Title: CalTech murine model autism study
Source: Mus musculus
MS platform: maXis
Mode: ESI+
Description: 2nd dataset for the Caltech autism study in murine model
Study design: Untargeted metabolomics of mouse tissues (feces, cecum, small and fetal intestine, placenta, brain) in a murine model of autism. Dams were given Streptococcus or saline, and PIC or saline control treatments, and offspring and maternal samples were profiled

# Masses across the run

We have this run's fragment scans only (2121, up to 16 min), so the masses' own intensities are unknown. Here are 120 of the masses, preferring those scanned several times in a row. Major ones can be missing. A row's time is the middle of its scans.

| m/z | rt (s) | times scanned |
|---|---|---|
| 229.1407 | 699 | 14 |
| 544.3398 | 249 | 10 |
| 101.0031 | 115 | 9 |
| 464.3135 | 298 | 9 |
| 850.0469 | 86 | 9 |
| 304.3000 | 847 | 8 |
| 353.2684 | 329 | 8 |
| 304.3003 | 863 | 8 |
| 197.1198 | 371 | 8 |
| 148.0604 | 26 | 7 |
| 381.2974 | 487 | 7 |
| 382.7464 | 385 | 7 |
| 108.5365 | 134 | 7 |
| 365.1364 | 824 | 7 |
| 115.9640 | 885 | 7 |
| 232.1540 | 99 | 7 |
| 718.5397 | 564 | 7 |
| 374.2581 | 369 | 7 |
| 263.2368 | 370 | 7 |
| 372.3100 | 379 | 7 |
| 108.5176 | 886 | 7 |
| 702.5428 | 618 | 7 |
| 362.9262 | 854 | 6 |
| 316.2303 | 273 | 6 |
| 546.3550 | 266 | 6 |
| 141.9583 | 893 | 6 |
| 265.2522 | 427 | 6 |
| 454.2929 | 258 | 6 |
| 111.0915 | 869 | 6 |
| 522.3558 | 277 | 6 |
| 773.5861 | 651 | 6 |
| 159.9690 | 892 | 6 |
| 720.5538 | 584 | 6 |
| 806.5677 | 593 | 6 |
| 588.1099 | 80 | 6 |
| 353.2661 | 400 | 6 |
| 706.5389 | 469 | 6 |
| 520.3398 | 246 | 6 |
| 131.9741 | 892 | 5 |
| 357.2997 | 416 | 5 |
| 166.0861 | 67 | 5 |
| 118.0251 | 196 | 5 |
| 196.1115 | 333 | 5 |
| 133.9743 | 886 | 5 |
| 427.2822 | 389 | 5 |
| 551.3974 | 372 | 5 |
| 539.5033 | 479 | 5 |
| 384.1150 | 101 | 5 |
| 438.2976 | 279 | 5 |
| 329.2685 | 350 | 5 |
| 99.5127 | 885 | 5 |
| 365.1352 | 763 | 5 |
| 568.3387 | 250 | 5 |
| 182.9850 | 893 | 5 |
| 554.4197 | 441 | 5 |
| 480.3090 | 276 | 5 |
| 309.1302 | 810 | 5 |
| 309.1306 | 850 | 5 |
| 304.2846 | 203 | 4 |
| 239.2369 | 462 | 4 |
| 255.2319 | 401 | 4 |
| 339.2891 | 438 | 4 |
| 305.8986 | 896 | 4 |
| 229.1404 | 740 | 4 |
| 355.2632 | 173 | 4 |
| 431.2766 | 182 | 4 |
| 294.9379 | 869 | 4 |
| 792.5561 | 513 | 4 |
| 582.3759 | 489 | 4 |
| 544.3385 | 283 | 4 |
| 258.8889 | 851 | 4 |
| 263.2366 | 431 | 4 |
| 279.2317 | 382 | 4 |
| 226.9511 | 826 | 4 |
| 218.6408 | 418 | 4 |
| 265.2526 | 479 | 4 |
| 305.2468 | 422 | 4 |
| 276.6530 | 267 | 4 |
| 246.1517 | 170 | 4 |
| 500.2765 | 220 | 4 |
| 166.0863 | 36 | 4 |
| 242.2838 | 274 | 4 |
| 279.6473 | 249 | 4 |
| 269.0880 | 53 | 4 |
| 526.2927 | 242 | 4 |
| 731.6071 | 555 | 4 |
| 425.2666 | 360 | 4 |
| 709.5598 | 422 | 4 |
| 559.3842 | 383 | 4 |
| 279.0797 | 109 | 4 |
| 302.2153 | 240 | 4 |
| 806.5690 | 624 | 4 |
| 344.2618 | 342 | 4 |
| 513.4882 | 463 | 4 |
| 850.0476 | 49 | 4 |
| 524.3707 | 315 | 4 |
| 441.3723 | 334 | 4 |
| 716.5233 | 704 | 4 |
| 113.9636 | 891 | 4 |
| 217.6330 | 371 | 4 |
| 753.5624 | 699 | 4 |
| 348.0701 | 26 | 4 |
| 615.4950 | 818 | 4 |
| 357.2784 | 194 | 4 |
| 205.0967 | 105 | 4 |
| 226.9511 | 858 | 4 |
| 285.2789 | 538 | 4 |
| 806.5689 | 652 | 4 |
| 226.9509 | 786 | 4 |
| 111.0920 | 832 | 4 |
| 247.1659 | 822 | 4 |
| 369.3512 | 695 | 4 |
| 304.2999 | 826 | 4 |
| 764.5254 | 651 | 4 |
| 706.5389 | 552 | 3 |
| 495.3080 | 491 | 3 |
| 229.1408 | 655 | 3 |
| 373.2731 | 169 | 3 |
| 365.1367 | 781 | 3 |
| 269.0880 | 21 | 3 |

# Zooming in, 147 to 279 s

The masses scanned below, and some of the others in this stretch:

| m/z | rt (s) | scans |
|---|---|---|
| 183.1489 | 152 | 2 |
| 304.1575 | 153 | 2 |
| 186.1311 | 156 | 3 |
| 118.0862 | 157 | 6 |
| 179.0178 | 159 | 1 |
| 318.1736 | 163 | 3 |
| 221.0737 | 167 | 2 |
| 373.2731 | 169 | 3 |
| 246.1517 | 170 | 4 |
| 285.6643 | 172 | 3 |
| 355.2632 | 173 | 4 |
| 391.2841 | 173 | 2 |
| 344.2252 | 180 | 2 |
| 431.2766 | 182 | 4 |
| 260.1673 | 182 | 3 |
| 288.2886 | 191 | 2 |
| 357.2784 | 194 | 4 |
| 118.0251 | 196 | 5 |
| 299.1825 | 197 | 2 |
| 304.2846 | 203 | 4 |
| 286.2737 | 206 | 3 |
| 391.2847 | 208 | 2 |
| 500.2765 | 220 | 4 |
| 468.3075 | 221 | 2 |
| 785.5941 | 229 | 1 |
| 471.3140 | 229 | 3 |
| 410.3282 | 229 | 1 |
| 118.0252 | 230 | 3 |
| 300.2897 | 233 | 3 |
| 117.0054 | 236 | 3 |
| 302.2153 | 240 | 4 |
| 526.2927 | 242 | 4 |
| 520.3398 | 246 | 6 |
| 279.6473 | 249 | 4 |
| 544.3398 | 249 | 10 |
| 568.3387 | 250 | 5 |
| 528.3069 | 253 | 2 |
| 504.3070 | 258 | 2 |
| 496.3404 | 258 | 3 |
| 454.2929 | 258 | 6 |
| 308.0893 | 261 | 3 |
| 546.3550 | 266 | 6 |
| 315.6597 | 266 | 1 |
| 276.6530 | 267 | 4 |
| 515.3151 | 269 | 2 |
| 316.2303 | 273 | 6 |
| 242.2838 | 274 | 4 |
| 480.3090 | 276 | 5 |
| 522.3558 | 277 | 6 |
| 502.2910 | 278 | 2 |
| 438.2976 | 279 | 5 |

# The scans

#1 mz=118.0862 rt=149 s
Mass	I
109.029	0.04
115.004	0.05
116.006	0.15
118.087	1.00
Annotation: Composition C5H12NO2+; not identified further.

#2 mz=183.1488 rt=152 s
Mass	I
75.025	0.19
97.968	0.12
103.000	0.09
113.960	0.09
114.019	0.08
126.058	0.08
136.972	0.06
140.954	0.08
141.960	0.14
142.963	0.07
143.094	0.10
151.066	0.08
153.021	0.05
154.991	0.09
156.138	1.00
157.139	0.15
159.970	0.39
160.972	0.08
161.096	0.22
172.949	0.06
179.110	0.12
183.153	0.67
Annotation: Mass differences fit HCN to 156.138.

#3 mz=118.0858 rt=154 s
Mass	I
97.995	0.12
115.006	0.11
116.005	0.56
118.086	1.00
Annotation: Tentative composition C5H12NO2+.

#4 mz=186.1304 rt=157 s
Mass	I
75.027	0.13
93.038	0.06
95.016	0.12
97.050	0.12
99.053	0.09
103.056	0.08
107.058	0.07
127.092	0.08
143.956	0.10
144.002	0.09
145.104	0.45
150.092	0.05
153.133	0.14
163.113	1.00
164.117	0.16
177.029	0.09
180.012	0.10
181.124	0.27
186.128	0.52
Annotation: Unknown.

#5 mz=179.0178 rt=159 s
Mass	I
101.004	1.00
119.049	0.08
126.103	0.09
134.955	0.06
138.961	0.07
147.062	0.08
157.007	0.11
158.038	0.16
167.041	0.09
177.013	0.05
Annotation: Tentative composition C4H12NaO2S2+. This scan alone may not settle the call. Estimated probability 0.81.
Peaks:
- 101.004 C2H6NaOS+ (C2H6OS lost)
- 134.955 CH4NaO2S2+ (C3H8 lost)

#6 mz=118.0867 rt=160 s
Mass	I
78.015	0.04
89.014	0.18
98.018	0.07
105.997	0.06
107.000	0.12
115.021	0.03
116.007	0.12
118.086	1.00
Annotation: Tentative composition C5H12NO2+.

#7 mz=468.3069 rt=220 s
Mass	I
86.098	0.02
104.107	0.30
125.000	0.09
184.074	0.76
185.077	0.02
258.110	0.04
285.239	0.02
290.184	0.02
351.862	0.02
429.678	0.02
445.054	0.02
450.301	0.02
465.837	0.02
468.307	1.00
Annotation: Level 3: LPC 14:0 | C22H46NO7P | [M+H]+.
Peaks:
- 104.107 C5H14NO+
- 125.000 C2H6O4P+
- 184.074 C5H15NO4P+
- 258.110 C8H21NO6P+
- 468.307 C22H47NO7P+ (precursor)

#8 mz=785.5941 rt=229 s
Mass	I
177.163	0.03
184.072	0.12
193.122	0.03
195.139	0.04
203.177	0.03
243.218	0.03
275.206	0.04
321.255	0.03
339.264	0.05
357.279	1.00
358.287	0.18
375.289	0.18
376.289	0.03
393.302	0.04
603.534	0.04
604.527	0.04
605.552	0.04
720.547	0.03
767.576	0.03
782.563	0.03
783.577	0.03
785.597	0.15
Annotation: Composition C48H81O8+; not identified further. Estimated probability 1.00. Likely class: Steroids and steroid derivatives.
Peaks:
- 357.279 C24H37O2+
- 358.287 C24H38O2+•
- 375.289 C24H39O3+
- 603.534 C39H71O4+ (C9H10O4 lost)
- 785.597 C48H81O8+ (precursor)

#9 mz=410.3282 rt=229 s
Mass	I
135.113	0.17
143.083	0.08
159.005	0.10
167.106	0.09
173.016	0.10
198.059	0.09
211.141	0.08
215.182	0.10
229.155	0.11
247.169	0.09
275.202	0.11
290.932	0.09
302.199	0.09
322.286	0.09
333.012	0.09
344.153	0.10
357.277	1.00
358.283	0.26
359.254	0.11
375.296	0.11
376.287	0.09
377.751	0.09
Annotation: Composition C24H44NO4+; not identified further.

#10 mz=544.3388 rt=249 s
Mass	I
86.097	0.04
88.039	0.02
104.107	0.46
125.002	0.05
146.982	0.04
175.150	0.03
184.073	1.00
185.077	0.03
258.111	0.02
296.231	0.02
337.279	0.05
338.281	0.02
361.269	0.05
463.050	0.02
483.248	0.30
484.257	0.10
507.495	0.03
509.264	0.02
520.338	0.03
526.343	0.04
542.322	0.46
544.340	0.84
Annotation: Lipid LPC 20:4 (C28H50NO7P, [M+H]+); chains and positions are not fixed. Estimated probability 0.91.
Peaks:
- 86.097 C5H12N+
- 104.107 C5H14NO+
- 184.073 C5H15NO4P+
- 544.340 C28H51NO7P+ (precursor)

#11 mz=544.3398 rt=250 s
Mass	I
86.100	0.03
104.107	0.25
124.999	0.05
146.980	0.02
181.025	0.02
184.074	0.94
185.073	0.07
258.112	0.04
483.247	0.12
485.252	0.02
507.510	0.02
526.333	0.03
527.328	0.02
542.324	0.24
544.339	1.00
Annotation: Lipid LPC 20:4 (C28H50NO7P, [M+H]+); chains and positions are not fixed. Estimated probability 0.91.
Peaks:
- 104.107 C5H14NO+
- 124.999 C2H6O4P+
- 184.074 C5H15NO4P+
- 544.339 C28H51NO7P+ (precursor)

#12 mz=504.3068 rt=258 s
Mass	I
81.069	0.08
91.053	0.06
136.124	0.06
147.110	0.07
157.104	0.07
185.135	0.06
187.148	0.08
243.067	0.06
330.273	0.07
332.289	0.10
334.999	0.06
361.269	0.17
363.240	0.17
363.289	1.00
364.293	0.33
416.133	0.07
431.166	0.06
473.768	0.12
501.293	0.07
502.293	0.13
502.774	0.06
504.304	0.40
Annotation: Level 3: LPE 20:3 | C25H46NO7P | [M+H]+.
Peaks:
- 81.069 C6H9+
- 91.053 C7H7+
- 187.148 C14H19+
- 243.067 C14H11O4+
- 363.289 C23H39O3+ (C2H8NO4P lost)
- 504.304 C25H47NO7P+ (precursor)

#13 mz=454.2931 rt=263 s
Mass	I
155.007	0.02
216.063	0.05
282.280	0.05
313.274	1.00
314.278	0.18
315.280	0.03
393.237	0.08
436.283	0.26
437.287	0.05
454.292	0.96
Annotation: Fragments are those of a lysophosphatidylethanolamine. Mass fits LPE 16:0, C21H44NO7P, as [M+H]+.
Peaks:
- 216.063 C5H15NO6P+
- 282.280 C18H36NO+ (C3H9O6P lost)
- 313.274 C19H37O3+ (C2H8NO4P lost)
- 393.237 C19H38O6P+ (C2H7NO lost)
- 436.283 C21H43NO6P+ (H2O lost)
- 454.292 C21H45NO7P+ (precursor)

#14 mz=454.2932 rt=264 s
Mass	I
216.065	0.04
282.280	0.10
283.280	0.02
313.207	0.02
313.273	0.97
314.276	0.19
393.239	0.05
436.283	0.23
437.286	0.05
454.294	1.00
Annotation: lysophosphatidylethanolamine; LPE 16:0; C21H44NO7P; [M+H]+. Branching and the place of the chain on the backbone are not determined.
Peaks:
- 282.280 C18H36NO+ (C3H9O6P lost)
- 313.273 C19H37O3+ (C2H8NO4P lost)
- 393.239 C19H38O6P+ (C2H7NO lost)
- 436.283 C21H43NO6P+ (H2O lost)
- 454.294 C21H45NO7P+ (precursor)

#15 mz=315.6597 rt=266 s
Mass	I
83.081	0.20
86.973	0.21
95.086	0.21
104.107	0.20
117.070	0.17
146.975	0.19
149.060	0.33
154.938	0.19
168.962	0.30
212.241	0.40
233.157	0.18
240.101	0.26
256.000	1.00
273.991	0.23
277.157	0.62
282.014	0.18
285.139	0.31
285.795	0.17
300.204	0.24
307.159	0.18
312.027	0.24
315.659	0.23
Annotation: Low-mass fragments fit 104.107 C5H14NO+, 95.086 C7H11+.

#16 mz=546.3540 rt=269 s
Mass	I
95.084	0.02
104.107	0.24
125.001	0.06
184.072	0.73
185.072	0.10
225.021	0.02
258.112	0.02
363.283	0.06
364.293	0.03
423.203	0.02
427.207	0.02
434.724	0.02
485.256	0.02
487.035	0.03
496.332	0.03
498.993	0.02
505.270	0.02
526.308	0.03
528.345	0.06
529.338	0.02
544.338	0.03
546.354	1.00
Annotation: Level 3: LPC 20:3 | C28H52NO7P | [M+H]+.
Peaks:
- 104.107 C5H14NO+
- 125.001 C2H6O4P+
- 184.072 C5H15NO4P+
- 528.345 C28H51NO6P+ (H2O lost)
- 546.354 C28H53NO7P+ (precursor)

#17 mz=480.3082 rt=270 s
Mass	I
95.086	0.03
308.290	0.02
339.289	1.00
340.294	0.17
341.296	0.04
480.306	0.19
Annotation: LPE 18:1, C23H46NO7P, [M+H]+; lysophosphatidylethanolamine by its class-specific fragments.
Peaks:
- 339.289 C21H39O3+ (C2H8NO4P lost)
- 480.306 C23H47NO7P+ (precursor)

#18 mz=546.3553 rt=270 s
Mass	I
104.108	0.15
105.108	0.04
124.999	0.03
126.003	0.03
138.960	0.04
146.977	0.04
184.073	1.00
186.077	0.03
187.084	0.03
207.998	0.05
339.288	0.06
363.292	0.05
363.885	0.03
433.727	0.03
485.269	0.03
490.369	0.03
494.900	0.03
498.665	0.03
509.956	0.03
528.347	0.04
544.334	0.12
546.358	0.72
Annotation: C28H53NO7P+; most likely C28H52NO7P as [M+H]+. No structure assigned. Estimated probability 0.94. Likely class: Glycerophospholipids.
Peaks:
- 104.108 C5H14NO+
- 184.073 C5H15NO4P+
- 339.288 C21H39O3+
- 528.347 C28H51NO6P+ (H2O lost)
- 546.358 C28H53NO7P+ (precursor)

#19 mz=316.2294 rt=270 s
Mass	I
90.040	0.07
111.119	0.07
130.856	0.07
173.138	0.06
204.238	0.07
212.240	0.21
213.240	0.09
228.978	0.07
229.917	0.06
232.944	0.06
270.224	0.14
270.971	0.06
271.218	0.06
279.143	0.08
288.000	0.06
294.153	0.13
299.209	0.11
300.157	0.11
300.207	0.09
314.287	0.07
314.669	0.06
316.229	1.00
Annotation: Mass differences fit CH2O2 to 270.224.

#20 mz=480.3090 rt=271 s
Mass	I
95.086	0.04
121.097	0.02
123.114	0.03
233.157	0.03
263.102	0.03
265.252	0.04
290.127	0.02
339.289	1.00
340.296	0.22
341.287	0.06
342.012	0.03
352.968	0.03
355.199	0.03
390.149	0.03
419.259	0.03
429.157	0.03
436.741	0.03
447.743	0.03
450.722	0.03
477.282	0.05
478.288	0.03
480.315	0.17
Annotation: Lipid: LPE 18:1 (C23H46NO7P, [M+H]+). The chain is known only by its carbons and double bonds.
Peaks:
- 95.086 C7H11+
- 265.252 C18H33O+
- 339.289 C21H39O3+ (C2H8NO4P lost)

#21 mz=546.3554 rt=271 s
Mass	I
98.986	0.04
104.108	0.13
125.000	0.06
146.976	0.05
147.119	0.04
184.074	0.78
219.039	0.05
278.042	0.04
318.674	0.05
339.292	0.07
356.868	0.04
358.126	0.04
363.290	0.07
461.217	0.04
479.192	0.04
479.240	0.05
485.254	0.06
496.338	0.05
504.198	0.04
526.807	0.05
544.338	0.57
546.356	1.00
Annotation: lysophosphatidylcholine; LPC 20:3; C28H52NO7P; [M+H]+.
Peaks:
- 104.108 C5H14NO+
- 125.000 C2H6O4P+
- 184.074 C5H15NO4P+
- 278.042 C9H13NO7P+
- 339.292 C21H39O3+
- 363.290 C23H39O3+ (C5H14NO4P lost)
- 496.338 C24H51NO7P+ (C4H2 lost)
- 546.356 C28H53NO7P+ (precursor)

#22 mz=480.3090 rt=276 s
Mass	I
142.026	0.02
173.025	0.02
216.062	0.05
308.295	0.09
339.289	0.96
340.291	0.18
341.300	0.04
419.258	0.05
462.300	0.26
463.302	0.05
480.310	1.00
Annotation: Level 3: LPE 18:1 | C23H46NO7P | [M+H]+.
Peaks:
- 216.062 C5H15NO6P+
- 308.295 C20H38NO+ (C3H9O6P lost)
- 339.289 C21H39O3+ (C2H8NO4P lost)
- 419.258 C21H40O6P+ (C2H7NO lost)
- 462.300 C23H45NO6P+ (H2O lost)
- 480.310 C23H47NO7P+ (precursor)

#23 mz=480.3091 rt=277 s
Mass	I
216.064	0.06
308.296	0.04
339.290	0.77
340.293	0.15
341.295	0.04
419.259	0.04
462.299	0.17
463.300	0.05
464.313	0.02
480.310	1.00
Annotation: Fragments are those of a lysophosphatidylethanolamine. Mass fits LPE 18:1, C23H46NO7P, as [M+H]+.
Peaks:
- 216.064 C5H15NO6P+
- 308.296 C20H38NO+ (C3H9O6P lost)
- 339.290 C21H39O3+ (C2H8NO4P lost)
- 462.299 C23H45NO6P+ (H2O lost)
- 480.310 C23H47NO7P+ (precursor)

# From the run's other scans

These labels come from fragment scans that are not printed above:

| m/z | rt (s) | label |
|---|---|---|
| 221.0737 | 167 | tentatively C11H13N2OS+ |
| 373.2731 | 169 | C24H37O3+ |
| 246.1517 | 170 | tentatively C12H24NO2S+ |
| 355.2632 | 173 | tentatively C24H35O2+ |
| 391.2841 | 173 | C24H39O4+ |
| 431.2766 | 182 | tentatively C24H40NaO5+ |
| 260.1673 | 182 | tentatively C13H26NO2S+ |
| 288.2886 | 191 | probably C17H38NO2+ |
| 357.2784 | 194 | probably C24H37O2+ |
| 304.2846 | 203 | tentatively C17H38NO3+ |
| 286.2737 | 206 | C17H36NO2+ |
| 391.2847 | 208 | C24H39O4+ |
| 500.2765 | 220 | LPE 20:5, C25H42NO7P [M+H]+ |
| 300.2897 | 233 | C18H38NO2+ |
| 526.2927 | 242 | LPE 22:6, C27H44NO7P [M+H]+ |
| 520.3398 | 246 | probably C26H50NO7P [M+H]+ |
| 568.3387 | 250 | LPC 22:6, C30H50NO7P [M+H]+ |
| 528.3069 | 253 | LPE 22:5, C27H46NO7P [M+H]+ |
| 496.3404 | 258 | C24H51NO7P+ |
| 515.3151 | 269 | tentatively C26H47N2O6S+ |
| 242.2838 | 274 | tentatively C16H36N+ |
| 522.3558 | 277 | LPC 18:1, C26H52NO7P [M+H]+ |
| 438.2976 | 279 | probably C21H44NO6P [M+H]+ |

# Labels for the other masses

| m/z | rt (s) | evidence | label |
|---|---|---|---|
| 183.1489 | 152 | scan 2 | unassigned |
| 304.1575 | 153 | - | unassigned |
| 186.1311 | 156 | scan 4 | unassigned |
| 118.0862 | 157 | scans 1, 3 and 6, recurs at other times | probably C5H12NO2+ (perhaps background, or a peak's tail) |
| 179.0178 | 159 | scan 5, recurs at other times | tentatively C4H12NaO2S2+ (perhaps background, or a peak's tail) |
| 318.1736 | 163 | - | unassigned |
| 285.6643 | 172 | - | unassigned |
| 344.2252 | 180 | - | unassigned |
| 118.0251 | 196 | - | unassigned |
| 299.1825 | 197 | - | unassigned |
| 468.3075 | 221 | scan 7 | LPC 14:0, C22H46NO7P [M+H]+ |
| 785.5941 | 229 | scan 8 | C48H81O8+ |
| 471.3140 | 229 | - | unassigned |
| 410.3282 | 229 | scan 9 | probably C24H44NO4+ |
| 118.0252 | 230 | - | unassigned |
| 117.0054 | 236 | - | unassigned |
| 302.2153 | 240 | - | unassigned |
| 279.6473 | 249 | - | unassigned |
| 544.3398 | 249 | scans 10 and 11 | LPC 20:4, C28H50NO7P [M+H]+ |
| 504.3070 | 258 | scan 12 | LPE 20:3, C25H46NO7P [M+H]+ |
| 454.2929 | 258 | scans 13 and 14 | LPE 16:0, C21H44NO7P [M+H]+ |
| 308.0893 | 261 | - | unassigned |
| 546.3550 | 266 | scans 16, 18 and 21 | LPC 20:3, C28H52NO7P [M+H]+ |
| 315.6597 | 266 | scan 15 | unassigned |
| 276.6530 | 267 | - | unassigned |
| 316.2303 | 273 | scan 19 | unassigned |
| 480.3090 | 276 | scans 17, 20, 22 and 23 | LPE 18:1, C23H46NO7P [M+H]+ |
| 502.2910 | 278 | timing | probably [M+Na]+ of the molecule that gives 480.3090 (LPE 18:1) |

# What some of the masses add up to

- At 276 s, 2 masses probably come from one molecule, LPE 18:1 (C23H46NO7P): 480.3090 [M+H]+ and 502.2910 [M+Na]+.